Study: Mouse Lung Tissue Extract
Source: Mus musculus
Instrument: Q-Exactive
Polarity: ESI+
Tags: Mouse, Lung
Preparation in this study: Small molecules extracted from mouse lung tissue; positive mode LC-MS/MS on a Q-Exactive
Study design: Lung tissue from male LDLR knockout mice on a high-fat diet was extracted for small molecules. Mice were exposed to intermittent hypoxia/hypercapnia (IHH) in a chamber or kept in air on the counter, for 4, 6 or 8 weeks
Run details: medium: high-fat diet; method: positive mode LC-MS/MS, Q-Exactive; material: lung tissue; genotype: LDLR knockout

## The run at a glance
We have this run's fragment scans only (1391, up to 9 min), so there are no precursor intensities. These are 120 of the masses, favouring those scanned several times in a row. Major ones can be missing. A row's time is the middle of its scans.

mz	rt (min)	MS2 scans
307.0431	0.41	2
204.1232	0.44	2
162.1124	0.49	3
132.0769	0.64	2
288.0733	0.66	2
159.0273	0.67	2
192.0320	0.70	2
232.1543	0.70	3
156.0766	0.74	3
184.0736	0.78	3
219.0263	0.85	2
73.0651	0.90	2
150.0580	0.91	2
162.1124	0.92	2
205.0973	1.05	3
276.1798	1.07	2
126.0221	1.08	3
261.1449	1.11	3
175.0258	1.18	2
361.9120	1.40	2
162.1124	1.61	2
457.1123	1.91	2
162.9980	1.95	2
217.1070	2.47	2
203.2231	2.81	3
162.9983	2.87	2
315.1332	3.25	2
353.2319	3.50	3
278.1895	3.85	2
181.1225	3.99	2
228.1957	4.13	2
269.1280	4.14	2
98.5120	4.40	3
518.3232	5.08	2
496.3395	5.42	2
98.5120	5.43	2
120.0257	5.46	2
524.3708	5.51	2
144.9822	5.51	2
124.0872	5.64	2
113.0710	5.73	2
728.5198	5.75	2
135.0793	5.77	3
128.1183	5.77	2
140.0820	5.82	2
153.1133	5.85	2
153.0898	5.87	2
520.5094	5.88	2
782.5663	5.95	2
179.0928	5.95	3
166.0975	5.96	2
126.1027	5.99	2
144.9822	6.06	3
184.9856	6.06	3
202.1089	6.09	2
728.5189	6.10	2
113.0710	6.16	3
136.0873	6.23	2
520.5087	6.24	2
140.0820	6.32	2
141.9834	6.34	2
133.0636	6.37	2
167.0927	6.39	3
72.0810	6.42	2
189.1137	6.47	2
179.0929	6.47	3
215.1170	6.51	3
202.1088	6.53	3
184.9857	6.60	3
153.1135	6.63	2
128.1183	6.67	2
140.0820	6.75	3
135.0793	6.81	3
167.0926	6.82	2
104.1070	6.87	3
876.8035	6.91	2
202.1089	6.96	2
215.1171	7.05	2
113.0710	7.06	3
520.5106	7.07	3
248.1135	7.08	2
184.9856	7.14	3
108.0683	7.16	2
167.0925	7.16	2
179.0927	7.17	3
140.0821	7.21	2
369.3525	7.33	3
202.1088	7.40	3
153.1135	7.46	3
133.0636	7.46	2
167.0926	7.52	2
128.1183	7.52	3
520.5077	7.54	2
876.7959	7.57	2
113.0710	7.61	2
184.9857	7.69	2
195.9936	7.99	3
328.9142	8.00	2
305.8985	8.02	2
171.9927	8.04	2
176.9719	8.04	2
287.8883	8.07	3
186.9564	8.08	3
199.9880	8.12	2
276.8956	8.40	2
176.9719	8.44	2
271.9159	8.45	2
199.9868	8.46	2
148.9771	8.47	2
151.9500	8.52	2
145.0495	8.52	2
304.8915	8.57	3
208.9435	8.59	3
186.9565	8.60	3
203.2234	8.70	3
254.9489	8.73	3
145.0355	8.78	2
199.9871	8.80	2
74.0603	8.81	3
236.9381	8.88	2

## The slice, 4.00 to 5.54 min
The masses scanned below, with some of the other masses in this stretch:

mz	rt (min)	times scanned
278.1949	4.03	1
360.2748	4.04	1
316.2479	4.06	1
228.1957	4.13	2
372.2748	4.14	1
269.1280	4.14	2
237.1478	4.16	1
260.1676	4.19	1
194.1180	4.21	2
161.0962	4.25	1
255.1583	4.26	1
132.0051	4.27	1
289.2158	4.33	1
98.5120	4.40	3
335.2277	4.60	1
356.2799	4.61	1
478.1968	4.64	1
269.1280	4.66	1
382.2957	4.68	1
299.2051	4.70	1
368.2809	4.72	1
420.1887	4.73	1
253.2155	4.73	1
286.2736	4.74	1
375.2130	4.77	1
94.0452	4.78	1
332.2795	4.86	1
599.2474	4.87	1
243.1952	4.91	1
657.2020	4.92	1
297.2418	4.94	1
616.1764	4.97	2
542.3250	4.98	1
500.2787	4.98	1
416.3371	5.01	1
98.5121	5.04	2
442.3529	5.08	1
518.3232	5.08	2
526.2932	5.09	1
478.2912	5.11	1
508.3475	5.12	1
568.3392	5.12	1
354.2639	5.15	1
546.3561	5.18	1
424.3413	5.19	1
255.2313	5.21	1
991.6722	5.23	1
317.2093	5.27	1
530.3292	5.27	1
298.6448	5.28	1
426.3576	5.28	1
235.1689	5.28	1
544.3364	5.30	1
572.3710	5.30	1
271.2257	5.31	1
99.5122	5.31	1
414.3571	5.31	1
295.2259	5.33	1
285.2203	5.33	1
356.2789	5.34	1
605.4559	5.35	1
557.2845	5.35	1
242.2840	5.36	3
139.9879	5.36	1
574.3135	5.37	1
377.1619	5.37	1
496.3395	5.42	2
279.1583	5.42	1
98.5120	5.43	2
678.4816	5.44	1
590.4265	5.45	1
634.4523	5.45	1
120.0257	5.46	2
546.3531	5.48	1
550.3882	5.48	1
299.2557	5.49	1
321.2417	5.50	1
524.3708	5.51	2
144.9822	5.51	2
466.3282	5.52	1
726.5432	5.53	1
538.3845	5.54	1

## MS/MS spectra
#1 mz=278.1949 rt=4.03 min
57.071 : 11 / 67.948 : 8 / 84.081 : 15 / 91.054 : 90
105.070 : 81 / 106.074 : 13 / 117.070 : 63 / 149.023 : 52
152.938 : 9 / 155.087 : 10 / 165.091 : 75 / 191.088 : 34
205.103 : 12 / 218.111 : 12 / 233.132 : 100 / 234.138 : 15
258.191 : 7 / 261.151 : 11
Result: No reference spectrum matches. No confident formula. Small ions: 117.070 C9H9+, 105.070 C8H9+, 91.054 C7H7+, 84.081 C5H10N+, 57.071 C4H9+. Possible markers: 91.054 (benzyl or tropylium), 84.081 (lysine or pipecolate immonium).

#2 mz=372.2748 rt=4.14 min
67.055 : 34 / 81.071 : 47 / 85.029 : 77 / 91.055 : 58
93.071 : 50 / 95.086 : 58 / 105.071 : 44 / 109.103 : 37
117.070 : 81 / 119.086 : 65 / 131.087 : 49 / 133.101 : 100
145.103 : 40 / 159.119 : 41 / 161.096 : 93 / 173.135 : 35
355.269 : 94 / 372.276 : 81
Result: Composition C20H38NO5+; not identified further. Estimated probability 1.00.
Structure candidates for C20H34O5 [M+NH4]+, most likely first: 13,14-dihydro-15-keto-PGF2alpha (LMFA03010027), CCCCCC(=O)CCC1C(O)CC(O)C1CC=CCCCC(=O)O (12%) | other (88%)
Annotated peaks: 67.055: C5H7+ | 81.071: C6H9+ | 85.029: C4H5O2+ | 91.055: C7H7+ | 93.071: C7H9+ | 95.086: C7H11+ | 105.071: C8H9+ | 117.070: C9H9+ | 119.086: C9H11+ | 133.101: C10H13+ | 161.096: C11H13O+ | 372.276: C20H38NO5+ (precursor)

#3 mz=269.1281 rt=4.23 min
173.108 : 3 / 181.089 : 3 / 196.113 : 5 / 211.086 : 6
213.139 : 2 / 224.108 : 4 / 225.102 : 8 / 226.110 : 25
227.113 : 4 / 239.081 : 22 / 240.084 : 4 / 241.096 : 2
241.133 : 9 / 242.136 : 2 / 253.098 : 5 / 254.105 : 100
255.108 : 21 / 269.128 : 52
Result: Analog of O-Methylaegelenin (COc1ccc(-c2cnc(-c3cccnc3)o2)cc1); mass difference +16.0313, +CH4. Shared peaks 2, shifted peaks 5. Ion C16H17N2O2+, neutral C16H16N2O2. The scaffold is a hypothesis.
Annotated peaks: 211.086: C13H11N2O+ (loss of C3H6O) | 225.102: C14H13N2O+ (loss of C2H4O) | 226.110: C14H14N2O+• | 239.081: C14H11N2O2+ (loss of C2H6) | 241.133: C15H17N2O+ (loss of CO) | 253.098: C15H13N2O2+ (loss of CH4) | 254.105: C15H14N2O2+• | 269.128: C16H17N2O2+ (precursor)

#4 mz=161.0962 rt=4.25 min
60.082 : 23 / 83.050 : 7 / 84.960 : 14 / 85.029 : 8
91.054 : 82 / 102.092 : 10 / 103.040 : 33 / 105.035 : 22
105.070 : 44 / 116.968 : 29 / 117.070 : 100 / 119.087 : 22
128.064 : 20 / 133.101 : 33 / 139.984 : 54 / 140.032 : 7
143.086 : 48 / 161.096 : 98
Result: Composition C11H13O+; not identified further. Estimated probability 1.00.
Structure candidates, most likely first: 3-Phenylpent-4-enal, C=CC(CC=O)c1ccccc1 as [M+H]+ (12%) | 4-hydroxy-3-methyl-4-phenylbutan-2-one, CC(=O)C(C)C(O)c1ccccc1 as [M+H-H2O]+ (3%) | other (85%)
Annotated peaks: 83.050: C5H7O+ (loss of C6H6) | 91.054: C7H7+ (loss of C4H6O) | 105.070: C8H9+ (loss of C3H4O) | 117.070: C9H9+ (loss of C2H4O) | 133.101: C10H13+ (loss of CO) | 143.086: C11H11+ (loss of H2O) | 161.096: C11H13O+ (precursor)

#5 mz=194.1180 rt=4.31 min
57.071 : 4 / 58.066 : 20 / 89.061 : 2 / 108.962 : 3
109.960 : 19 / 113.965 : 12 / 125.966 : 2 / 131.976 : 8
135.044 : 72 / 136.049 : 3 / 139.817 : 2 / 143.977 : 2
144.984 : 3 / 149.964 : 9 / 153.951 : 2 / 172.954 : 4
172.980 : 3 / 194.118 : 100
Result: Composition C11H16NO2+; not identified further. Estimated probability 0.92.
Structure candidates for C11H16NO2 [M]+, most likely first: (4-carboxyphenyl)methyl-trimethylazanium, C[N+](C)(C)Cc1ccc(C(=O)O)cc1 (22%) | (3-carboxyphenyl)methyl-trimethylazanium, C[N+](C)(C)Cc1cccc(C(=O)O)c1 (6%) | other (72%)
Annotated peaks: 57.071: C4H9+ | 58.066: C3H8N+ | 135.044: C8H7O2+ (loss of C3H9N) | 194.118: C11H16NO2+ (precursor)

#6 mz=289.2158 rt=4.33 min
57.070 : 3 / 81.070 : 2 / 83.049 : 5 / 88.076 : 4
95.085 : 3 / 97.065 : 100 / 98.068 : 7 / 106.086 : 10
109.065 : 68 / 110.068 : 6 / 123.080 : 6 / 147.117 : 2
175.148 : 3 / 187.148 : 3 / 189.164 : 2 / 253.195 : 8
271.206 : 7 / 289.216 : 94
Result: [M+H]+ of Testosterone (C19H28O2); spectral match. CC12CCC(=O)C=C1CCC1C2CCC2(C)C(O)CCC12 Stereochemistry is not determined.
Annotated peaks: 81.070: C6H9+ | 83.049: C5H7O+ | 95.085: C7H11+ | 97.065: C6H9O+ | 109.065: C7H9O+ | 123.080: C8H11O+ | 147.117: C11H15+ | 175.148: C13H19+ | 187.148: C14H19+ | 189.164: C14H21+ | 253.195: C19H25+ (loss of 2 H2O) | 271.206: C19H27O+ (loss of H2O) | 289.216: C19H29O2+ (precursor)

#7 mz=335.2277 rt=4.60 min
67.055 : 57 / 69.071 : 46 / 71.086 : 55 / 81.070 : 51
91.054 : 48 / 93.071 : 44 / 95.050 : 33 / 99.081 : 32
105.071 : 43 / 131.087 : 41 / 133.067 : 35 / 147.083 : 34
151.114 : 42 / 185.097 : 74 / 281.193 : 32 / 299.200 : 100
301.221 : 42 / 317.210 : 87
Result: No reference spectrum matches. No confident formula. Small ions: 99.081 C6H11O+, 95.050 C6H7O+, 93.071 C7H9+, 91.054 C7H7+, 81.070 C6H9+, 71.086 C5H11+, 69.071 C5H9+, 67.055 C5H7+. Possible markers: 91.054 (benzyl or tropylium).

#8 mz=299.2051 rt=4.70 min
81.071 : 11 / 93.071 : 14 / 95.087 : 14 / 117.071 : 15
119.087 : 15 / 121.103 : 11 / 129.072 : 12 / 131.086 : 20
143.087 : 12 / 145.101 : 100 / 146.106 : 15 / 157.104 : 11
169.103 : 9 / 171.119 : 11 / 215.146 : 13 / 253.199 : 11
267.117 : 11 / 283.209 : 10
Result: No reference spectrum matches. No confident formula. Neutral losses: CH2O2 to 253.199. Small ions: 95.087 C7H11+, 93.071 C7H9+, 81.071 C6H9+.

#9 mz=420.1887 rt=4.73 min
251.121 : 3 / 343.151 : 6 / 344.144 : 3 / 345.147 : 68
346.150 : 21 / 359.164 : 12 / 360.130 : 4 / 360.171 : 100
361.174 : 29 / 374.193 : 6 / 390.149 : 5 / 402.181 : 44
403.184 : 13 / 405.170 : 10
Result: C22H25F3N3O2+ fits the precursor's mass; [M+H]+ of C22H24F3N3O2. Structure not assigned.
Annotated peaks: 343.151: C21H21F2O2+ (loss of CH4FN3) | 345.147: C21H20F3O+ (loss of CH5N3O) | 360.130: C19H17F3N3O+ (loss of C3H8O) | 402.181: C22H23F3N3O+ (loss of H2O)

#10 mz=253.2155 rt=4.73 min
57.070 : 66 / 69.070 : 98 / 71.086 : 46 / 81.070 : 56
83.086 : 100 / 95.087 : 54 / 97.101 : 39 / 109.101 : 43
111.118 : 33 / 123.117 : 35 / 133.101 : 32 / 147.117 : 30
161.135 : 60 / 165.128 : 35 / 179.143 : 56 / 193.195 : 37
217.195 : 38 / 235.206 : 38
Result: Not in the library, but it fragments like FA 14:1 offset by +26.0157 = +C2H2. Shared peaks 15, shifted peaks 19. Ion C16H29O2+, neutral C16H28O2. Most simply C2H2 more (two carbons and a double bond), position undetermined. The link is tentative.
Annotated peaks: 57.070: C4H9+ | 69.070: C5H9+ | 71.086: C5H11+ | 81.070: C6H9+ | 83.086: C6H11+ | 95.087: C7H11+ | 97.101: C7H13+ | 109.101: C8H13+ | 123.117: C9H15+ | 133.101: C10H13+ | 165.128: C11H17O+ (loss of C5H12O) | 179.143: C12H19O+ (loss of C4H10O) | 217.195: C16H25+ (loss of 2 H2O) | 235.206: C16H27O+ (loss of H2O)

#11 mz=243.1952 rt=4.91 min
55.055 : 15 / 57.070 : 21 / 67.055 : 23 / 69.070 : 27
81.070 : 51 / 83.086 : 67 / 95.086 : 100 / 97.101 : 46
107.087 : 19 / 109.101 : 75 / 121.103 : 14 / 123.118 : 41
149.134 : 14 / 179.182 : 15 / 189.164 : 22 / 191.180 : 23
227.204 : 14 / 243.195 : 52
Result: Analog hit: MG 16:1 | [M+H-H2O]+ | delta -68.0626 | -C5H8. (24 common, 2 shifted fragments) Ion formula C14H27O3+. The link is tentative.
Annotated peaks: 55.055: C4H7+ | 57.070: C4H9+ | 67.055: C5H7+ | 69.070: C5H9+ | 81.070: C6H9+ | 83.086: C6H11+ | 95.086: C7H11+ | 97.101: C7H13+ | 107.087: C8H11+ | 109.101: C8H13+ | 243.195: C14H27O3+ (precursor)

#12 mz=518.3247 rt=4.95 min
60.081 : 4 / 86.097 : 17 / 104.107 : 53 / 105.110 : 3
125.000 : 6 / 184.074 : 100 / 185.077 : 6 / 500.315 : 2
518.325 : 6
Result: Lipid: LPC 18:3 (C26H48NO7P, [M+H]+).
Annotated peaks: 86.097: C5H12N+ | 104.107: C5H14NO+ | 125.000: C2H6O4P+ | 184.074: C5H15NO4P+ | 518.325: C26H49NO7P+ (precursor)

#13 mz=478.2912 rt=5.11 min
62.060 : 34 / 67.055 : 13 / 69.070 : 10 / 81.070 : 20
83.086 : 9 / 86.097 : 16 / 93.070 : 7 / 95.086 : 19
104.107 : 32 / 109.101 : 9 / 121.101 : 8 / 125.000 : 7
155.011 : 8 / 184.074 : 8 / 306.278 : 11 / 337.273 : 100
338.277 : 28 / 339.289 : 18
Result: Composition C23H45NO7P+; not identified further. Estimated probability 1.00.
Annotated peaks: 62.060: C2H8NO+ | 67.055: C5H7+ | 69.070: C5H9+ | 81.070: C6H9+ | 83.086: C6H11+ | 86.097: C5H12N+ | 93.070: C7H9+ | 95.086: C7H11+ | 104.107: C5H14NO+ | 109.101: C8H13+ | 121.101: C9H13+ | 125.000: C2H6O4P+ | 155.011: C3H8O5P+ | 184.074: C5H15NO4P+ | 306.278: C20H36NO+ | 337.273: C21H37O3+ | 339.289: C21H39O3+

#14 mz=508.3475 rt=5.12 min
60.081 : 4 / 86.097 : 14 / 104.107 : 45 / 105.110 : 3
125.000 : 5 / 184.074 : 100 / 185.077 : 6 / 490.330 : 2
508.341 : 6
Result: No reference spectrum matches. No confident formula. Small ions: 104.107 C5H14NO+, 86.097 C5H12N+. Possible markers: 104.107 (choline).

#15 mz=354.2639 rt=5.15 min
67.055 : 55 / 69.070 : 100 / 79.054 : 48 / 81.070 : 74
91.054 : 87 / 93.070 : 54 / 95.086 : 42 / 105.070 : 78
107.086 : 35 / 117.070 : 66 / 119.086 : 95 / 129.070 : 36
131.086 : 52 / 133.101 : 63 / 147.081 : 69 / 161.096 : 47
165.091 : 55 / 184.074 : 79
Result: [M+NH4]+ of C20H32O4. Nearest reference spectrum 14-hydroxy-14-(hydroxymethyl)-5,9-dimethyltetracyclo[11.2.1.0,.0,]hexadecane-5-carboxylic acid, CC1(C(=O)O)CCCC2(C)C3CCC4CC3(CCC12)CC4(O)CO; the fit is partial, so an isomer is as likely.
Annotated peaks: 67.055: C5H7+ | 69.070: C5H9+ | 79.054: C6H7+ | 81.070: C6H9+ | 91.054: C7H7+ | 93.070: C7H9+ | 95.086: C7H11+ | 105.070: C8H9+ | 107.086: C8H11+ | 117.070: C9H9+ | 119.086: C9H11+ | 129.070: C10H9+ | 131.086: C10H11+ | 133.101: C10H13+

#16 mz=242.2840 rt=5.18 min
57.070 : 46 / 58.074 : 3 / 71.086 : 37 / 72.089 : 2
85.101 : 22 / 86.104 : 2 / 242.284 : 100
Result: Composition C16H36N+; not identified further. Estimated probability 1.00. Likely class: Organonitrogen compounds.
Annotated peaks: 57.070: C4H9+ | 71.086: C5H11+ | 85.101: C6H13+ | 242.284: C16H36N+ (precursor)

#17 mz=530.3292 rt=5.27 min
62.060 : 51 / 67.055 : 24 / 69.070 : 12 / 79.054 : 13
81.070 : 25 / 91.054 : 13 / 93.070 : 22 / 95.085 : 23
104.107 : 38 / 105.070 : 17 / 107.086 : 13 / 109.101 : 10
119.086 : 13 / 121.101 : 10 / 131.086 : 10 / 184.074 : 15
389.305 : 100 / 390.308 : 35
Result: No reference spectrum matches. Ranked ion formulas (unconfirmed): C31H48NO4S+ 0.26; C27H48NO9+ 0.09. Small ions: 131.086 C10H11+, 121.101 C9H13+, 119.086 C9H11+, 109.101 C8H13+, 107.086 C8H11+, 105.070 C8H9+, 104.107 C5H14NO+, 95.085 C7H11+, 93.070 C7H9+, 91.054 C7H7+, 81.070 C6H9+, 79.054 C6H7+, 69.070 C5H9+, 67.055 C5H7+, 62.060 C2H8NO+. Possible markers: 104.107 (choline).

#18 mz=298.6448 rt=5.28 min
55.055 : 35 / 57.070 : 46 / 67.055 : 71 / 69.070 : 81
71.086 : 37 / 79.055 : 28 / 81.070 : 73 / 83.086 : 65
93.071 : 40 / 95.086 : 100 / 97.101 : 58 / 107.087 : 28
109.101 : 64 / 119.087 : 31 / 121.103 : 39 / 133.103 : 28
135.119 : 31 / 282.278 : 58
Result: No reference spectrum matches. No confident formula. Small ions: 97.101 C7H13+, 95.086 C7H11+, 93.071 C7H9+, 83.086 C6H11+, 81.070 C6H9+, 79.055 C6H7+, 71.086 C5H11+, 69.070 C5H9+, 67.055 C5H7+, 57.070 C4H9+, 55.055 C4H7+.

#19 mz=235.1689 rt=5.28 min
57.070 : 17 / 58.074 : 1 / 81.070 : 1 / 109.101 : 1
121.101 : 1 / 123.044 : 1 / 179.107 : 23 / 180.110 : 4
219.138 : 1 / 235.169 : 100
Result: [M+H]+ of C15H22O2, probably 3,5-Ditert-butyl-4-hydroxybenzaldehyde, CC(C)(C)c1cc(C=O)cc(C(C)(C)C)c1O. Estimated probability 0.88.
Structure candidates for C15H22O2 [M+H]+, most likely first: 3,5-Ditert-butyl-4-hydroxybenzaldehyde, CC(C)(C)c1cc(C=O)cc(C(C)(C)C)c1O (88%) | 3,5-Di-tert-butylsalicylaldehyde, CC(C)(C)c1cc(C=O)c(O)c(C(C)(C)C)c1 (6%) | other (6%)
Annotated peaks: 57.070: C4H9+ from *C(C)(C)C | 123.044: C7H7O2+ | 179.107: C11H15O2+ from *c1cc(C=O)cc(C(C)(C)C)c1O | 235.169: C15H23O2+ (precursor)

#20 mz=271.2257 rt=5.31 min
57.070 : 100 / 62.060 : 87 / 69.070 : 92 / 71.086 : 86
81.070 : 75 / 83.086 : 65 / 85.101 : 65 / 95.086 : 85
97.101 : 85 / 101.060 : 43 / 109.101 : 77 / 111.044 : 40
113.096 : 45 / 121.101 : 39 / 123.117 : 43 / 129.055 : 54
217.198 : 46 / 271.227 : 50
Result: C16H31O3+; most likely C16H30O3 as [M+H]+. No structure assigned. Estimated probability 0.91. Likely class: Fatty Acyls.
Annotated peaks: 57.070: C4H9+ | 69.070: C5H9+ | 71.086: C5H11+ | 81.070: C6H9+ | 83.086: C6H11+ | 85.101: C6H13+ | 95.086: C7H11+ | 97.101: C7H13+ | 101.060: C5H9O2+ | 109.101: C8H13+ | 111.044: C6H7O2+ | 113.096: C7H13O+ | 121.101: C9H13+ | 123.117: C9H15+ | 129.055: C6H9O3+ | 271.227: C16H31O3+ (precursor)

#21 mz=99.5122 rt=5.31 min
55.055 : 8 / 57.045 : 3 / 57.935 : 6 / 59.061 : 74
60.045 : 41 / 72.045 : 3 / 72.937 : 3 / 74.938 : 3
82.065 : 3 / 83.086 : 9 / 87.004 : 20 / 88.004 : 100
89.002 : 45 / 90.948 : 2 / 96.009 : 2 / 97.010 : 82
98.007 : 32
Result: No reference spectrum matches. No confident formula.

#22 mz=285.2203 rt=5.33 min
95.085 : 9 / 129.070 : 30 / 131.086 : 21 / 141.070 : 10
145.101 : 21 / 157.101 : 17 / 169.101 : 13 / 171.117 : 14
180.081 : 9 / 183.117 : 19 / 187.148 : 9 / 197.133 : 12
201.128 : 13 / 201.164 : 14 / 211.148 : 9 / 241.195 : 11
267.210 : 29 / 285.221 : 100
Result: Tentatively the lipid FA 20:5 (C20H30O2, [M+H-H2O]+). Estimated probability 0.66.
Annotated peaks: 95.085: C7H11+ | 129.070: C10H9+ | 131.086: C10H11+ | 141.070: C11H9+ | 145.101: C11H13+ | 157.101: C12H13+ | 169.101: C13H13+ | 171.117: C13H15+ | 183.117: C14H15+ | 187.148: C14H19+ (loss of C6H10O) | 197.133: C15H17+ (loss of C5H12O) | 201.128: C14H17O+ (loss of C6H12) | 201.164: C15H21+ (loss of C5H8O) | 211.148: C16H19+ (loss of C4H10O) | 241.195: C18H25+ (loss of C2H4O) | 267.210: C20H27+ (loss of H2O) | 285.221: C20H29O+ (precursor)

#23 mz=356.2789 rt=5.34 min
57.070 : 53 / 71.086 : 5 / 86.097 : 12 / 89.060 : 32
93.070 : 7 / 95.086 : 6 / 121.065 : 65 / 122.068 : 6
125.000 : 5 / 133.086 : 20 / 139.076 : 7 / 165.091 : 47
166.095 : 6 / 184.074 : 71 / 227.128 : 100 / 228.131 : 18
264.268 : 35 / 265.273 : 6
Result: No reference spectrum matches. No confident formula. Small ions: 95.086 C7H11+, 93.070 C7H9+, 89.060 C4H9O2+, 86.097 C5H12N+, 71.086 C5H11+, 57.070 C4H9+. Possible markers: 89.060 (polyethylene glycol unit).

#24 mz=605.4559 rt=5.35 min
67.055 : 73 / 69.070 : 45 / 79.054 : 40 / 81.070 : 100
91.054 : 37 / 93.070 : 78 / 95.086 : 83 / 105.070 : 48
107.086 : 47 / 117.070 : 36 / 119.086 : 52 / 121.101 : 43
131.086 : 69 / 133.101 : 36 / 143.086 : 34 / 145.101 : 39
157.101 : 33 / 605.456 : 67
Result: Elutes with scan 22, and the two masses fit one molecule, C20H30O2, as [M+H-H2O]+ there and [2M+H]+ here. That would make the ion C40H61O4+.
Annotated peaks: 67.055: C5H7+ | 69.070: C5H9+ | 79.054: C6H7+ | 81.070: C6H9+ | 91.054: C7H7+ | 93.070: C7H9+ | 95.086: C7H11+ | 105.070: C8H9+ | 107.086: C8H11+ | 117.070: C9H9+ | 119.086: C9H11+ | 121.101: C9H13+ | 131.086: C10H11+ | 133.101: C10H13+ | 143.086: C11H11+ | 145.101: C11H13+ | 157.101: C12H13+ | 605.456: C40H61O4+ (precursor)

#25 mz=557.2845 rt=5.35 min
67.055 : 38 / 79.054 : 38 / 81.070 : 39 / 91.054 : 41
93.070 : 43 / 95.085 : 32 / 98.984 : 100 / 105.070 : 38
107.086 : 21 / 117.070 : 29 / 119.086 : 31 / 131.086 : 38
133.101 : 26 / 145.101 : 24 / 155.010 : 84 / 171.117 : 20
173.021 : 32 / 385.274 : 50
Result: Tentatively the lipid LPG 22:6 (C28H45O9P, [M+H]+). Estimated probability 0.63.
Annotated peaks: 67.055: C5H7+ | 79.054: C6H7+ | 81.070: C6H9+ | 91.054: C7H7+ | 93.070: C7H9+ | 95.085: C7H11+ | 98.984: H4O4P+ | 105.070: C8H9+ | 107.086: C8H11+ | 117.070: C9H9+ | 119.086: C9H11+ | 131.086: C10H11+ | 133.101: C10H13+ | 145.101: C11H13+ | 155.010: C3H8O5P+ | 171.117: C13H15+ | 173.021: C3H10O6P+

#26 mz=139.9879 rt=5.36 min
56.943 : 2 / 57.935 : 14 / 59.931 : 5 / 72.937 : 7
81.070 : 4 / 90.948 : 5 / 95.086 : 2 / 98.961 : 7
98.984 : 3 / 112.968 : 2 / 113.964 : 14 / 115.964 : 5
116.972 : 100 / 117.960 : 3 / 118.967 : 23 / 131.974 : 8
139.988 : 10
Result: Likely inorganic or metal-containing ion. Estimated probability 0.80.

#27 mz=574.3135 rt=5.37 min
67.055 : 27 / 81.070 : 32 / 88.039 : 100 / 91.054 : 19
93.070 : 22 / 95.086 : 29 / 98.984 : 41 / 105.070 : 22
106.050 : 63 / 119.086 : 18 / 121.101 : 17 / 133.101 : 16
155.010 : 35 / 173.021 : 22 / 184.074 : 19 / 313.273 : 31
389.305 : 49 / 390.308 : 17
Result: Tentatively the lipid LPS 22:4 (C28H48NO9P, [M+H]+). Estimated probability 0.67.
Annotated peaks: 67.055: C5H7+ | 81.070: C6H9+ | 88.039: C3H6NO2+ | 91.054: C7H7+ | 93.070: C7H9+ | 95.086: C7H11+ | 98.984: H4O4P+ | 105.070: C8H9+ | 106.050: C3H8NO3+ | 119.086: C9H11+ | 121.101: C9H13+ | 133.101: C10H13+ | 155.010: C3H8O5P+ | 173.021: C3H10O6P+ | 184.074: C5H15NO4P+ | 313.273: C19H37O3+ | 389.305: C25H41O3+

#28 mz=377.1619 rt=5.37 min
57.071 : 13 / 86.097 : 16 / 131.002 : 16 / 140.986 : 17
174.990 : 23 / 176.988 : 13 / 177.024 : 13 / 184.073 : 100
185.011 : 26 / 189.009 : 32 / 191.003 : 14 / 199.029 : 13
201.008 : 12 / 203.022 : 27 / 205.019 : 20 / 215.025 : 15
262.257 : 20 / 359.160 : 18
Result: Probably not a sample metabolite as such: calcium adduct ion, CaC17H30O5Na+. Estimated probability 0.64.

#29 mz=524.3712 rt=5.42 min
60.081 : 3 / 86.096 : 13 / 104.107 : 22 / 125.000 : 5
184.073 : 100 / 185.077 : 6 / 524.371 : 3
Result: lysophosphatidylcholine; LPC 18:0; C26H54NO7P; [M+H]+.
Annotated peaks: 86.096: C5H12N+ | 104.107: C5H14NO+ | 125.000: C2H6O4P+ | 184.073: C5H15NO4P+ | 524.371: C26H55NO7P+ (precursor)

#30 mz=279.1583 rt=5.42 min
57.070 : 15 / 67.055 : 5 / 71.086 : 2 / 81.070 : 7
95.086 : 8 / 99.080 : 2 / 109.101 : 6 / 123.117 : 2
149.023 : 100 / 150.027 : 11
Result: Level 3: C16H22O4 | [M+H]+ | Dibutyl phthalate or isomer | C(CCC)OC(=O)c1ccccc1C(=O)OCCCC The spectrum does not separate it from Diisobutyl phthalate (CC(C)COC(=O)c1ccccc1C(=O)OCC(C)C).
Annotated peaks: 57.070: C4H9+ | 67.055: C5H7+ | 81.070: C6H9+ | 95.086: C7H11+ | 109.101: C8H13+ | 123.117: C9H15+ | 149.023: C8H5O3+

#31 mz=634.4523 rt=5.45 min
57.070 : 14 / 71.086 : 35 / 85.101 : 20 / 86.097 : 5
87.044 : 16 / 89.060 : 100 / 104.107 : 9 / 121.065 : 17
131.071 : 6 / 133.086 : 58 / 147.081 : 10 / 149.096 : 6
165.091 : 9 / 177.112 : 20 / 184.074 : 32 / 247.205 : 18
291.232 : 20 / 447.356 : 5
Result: Precursor ion composition C33H64NO10+; no structure assigned.
Annotated peaks: 57.070: C4H9+ | 71.086: C5H11+ | 85.101: C6H13+ | 86.097: C5H12N+ | 87.044: C4H7O2+ | 89.060: C4H9O2+ | 104.107: C5H14NO+ | 121.065: C8H9O+ | 131.071: C6H11O3+ | 133.086: C6H13O3+ | 147.081: C10H11O+ | 149.096: C10H13O+ | 165.091: C10H13O2+ | 177.112: C8H17O4+ | 247.205: C17H27O+ | 291.232: C19H31O2+

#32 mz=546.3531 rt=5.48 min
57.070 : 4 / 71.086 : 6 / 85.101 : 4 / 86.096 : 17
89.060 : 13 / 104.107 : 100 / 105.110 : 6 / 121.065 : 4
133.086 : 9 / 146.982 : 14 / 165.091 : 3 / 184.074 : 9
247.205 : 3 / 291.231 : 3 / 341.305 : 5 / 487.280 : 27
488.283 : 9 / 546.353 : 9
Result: Comes out with scan 29, and the two masses fit one molecule, C26H54NO7P, as [M+H]+ there and [M+Na]+ here. LPC 18:0, C26H54NO7P, [M+Na]+ (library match). The spectrum gives chain length, not branching or attachment site.
Annotated peaks: 57.070: C4H9+ | 71.086: C5H11+ | 85.101: C6H13+ | 86.096: C5H12N+ | 104.107: C5H14NO+ | 146.982: C2H5NaO4P+ | 341.305: C21H41O3+ | 487.280: C23H45NaO7P+ (loss of C3H9N) | 546.353: C26H54NNaO7P+ (precursor)

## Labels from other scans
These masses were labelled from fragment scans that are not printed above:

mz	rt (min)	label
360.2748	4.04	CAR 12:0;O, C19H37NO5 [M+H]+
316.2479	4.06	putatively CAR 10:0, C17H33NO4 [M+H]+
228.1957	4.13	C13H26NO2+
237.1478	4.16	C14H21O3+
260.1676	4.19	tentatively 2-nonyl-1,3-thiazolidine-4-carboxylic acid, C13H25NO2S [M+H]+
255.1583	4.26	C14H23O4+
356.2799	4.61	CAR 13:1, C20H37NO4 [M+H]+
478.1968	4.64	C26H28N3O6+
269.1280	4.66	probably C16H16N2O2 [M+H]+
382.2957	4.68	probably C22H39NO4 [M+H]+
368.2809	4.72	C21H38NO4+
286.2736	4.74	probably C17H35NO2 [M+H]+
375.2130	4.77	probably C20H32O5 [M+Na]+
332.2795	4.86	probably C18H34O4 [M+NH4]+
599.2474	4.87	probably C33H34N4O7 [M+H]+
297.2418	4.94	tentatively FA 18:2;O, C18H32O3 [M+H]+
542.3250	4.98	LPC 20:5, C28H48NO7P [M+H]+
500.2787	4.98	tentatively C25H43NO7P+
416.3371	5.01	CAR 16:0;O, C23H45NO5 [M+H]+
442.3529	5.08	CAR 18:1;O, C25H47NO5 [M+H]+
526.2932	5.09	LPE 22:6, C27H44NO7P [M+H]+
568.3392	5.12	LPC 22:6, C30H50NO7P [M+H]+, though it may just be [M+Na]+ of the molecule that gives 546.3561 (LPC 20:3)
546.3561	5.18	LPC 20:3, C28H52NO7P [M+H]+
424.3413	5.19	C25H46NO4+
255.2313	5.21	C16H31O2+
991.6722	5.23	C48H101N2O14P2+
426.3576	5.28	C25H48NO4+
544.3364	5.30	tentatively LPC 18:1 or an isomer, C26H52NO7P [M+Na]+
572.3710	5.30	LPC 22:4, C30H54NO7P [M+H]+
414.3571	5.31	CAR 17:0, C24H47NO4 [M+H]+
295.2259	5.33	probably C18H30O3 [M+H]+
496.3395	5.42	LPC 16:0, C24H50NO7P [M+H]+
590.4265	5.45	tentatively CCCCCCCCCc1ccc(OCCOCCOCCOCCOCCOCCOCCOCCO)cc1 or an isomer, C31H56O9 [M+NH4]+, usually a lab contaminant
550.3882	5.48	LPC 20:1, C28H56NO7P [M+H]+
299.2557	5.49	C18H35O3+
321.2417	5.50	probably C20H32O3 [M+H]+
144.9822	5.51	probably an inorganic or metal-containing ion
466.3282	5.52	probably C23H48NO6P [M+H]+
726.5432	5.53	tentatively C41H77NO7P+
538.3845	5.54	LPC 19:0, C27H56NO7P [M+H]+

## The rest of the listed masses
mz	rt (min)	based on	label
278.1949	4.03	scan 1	unknown
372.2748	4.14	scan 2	C20H38NO5+
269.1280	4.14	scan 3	C16H17N2O2+
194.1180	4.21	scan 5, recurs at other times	C11H16NO2+ (perhaps background, or a peak's tail)
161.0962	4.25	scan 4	C11H13O+
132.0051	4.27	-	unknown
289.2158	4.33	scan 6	putatively Testosterone, C19H28O2 [M+H]+
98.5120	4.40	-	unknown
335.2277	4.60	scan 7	unknown
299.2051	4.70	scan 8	unknown
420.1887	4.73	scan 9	probably C22H24F3N3O2 [M+H]+
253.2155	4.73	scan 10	C16H29O2+
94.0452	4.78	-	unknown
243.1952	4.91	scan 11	C14H27O3+
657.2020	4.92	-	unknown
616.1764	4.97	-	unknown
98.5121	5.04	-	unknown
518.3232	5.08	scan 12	LPC 18:3, C26H48NO7P [M+H]+
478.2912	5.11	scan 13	C23H45NO7P+
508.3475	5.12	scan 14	unknown
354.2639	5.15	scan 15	tentatively 14-hydroxy-14-(hydroxymethyl)-5,9-dimethyltetracyclo[11.2.1.0,.0,]hexadecane-5-carboxylic acid or an isomer, C20H32O4 [M+NH4]+
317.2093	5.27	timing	probably [M+Na]+ of the molecule that gives 295.2259 (C18H30O3)
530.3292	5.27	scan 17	unknown
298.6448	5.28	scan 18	unknown
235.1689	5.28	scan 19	likely 3,5-Ditert-butyl-4-hydroxybenzaldehyde, C15H22O2 [M+H]+, usually a lab contaminant
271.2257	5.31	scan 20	probably C16H30O3 [M+H]+
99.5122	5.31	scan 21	unknown
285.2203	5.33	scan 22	tentatively FA 20:5, C20H30O2 [M+H-H2O]+
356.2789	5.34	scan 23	unknown
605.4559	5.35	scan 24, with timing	probably [2M+H]+ of the molecule that gives 285.2203 (tentatively FA 20:5)
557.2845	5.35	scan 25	tentatively LPG 22:6, C28H45O9P [M+H]+
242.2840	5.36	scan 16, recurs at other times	C16H36N+ (perhaps background, or a peak's tail)
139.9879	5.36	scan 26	probably an inorganic or metal-containing ion
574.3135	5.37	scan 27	tentatively LPS 22:4, C28H48NO9P [M+H]+
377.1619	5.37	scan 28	probably a calcium adduct ion
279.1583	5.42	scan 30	tentatively Dibutyl phthalate or an isomer, C16H22O4 [M+H]+, usually a lab contaminant
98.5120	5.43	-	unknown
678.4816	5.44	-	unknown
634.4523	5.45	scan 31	C33H64NO10+
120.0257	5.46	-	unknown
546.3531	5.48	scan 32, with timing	probably [M+Na]+ of the molecule that gives 524.3708 (LPC 18:0)
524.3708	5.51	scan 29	LPC 18:0, C26H54NO7P [M+H]+

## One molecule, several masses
- At 5.33 min, 2 masses probably come from one molecule, C18H30O3: 295.2259 [M+H]+ and 317.2093 [M+Na]+.
- At 5.33 min, 2 masses probably come from one molecule, tentatively FA 20:5 (C20H30O2): 285.2203 [M+H-H2O]+ and 605.4559 [2M+H]+.
- At 5.51 min, 2 masses probably come from one molecule, LPC 18:0 (C26H54NO7P): 524.3708 [M+H]+ and 546.3531 [M+Na]+.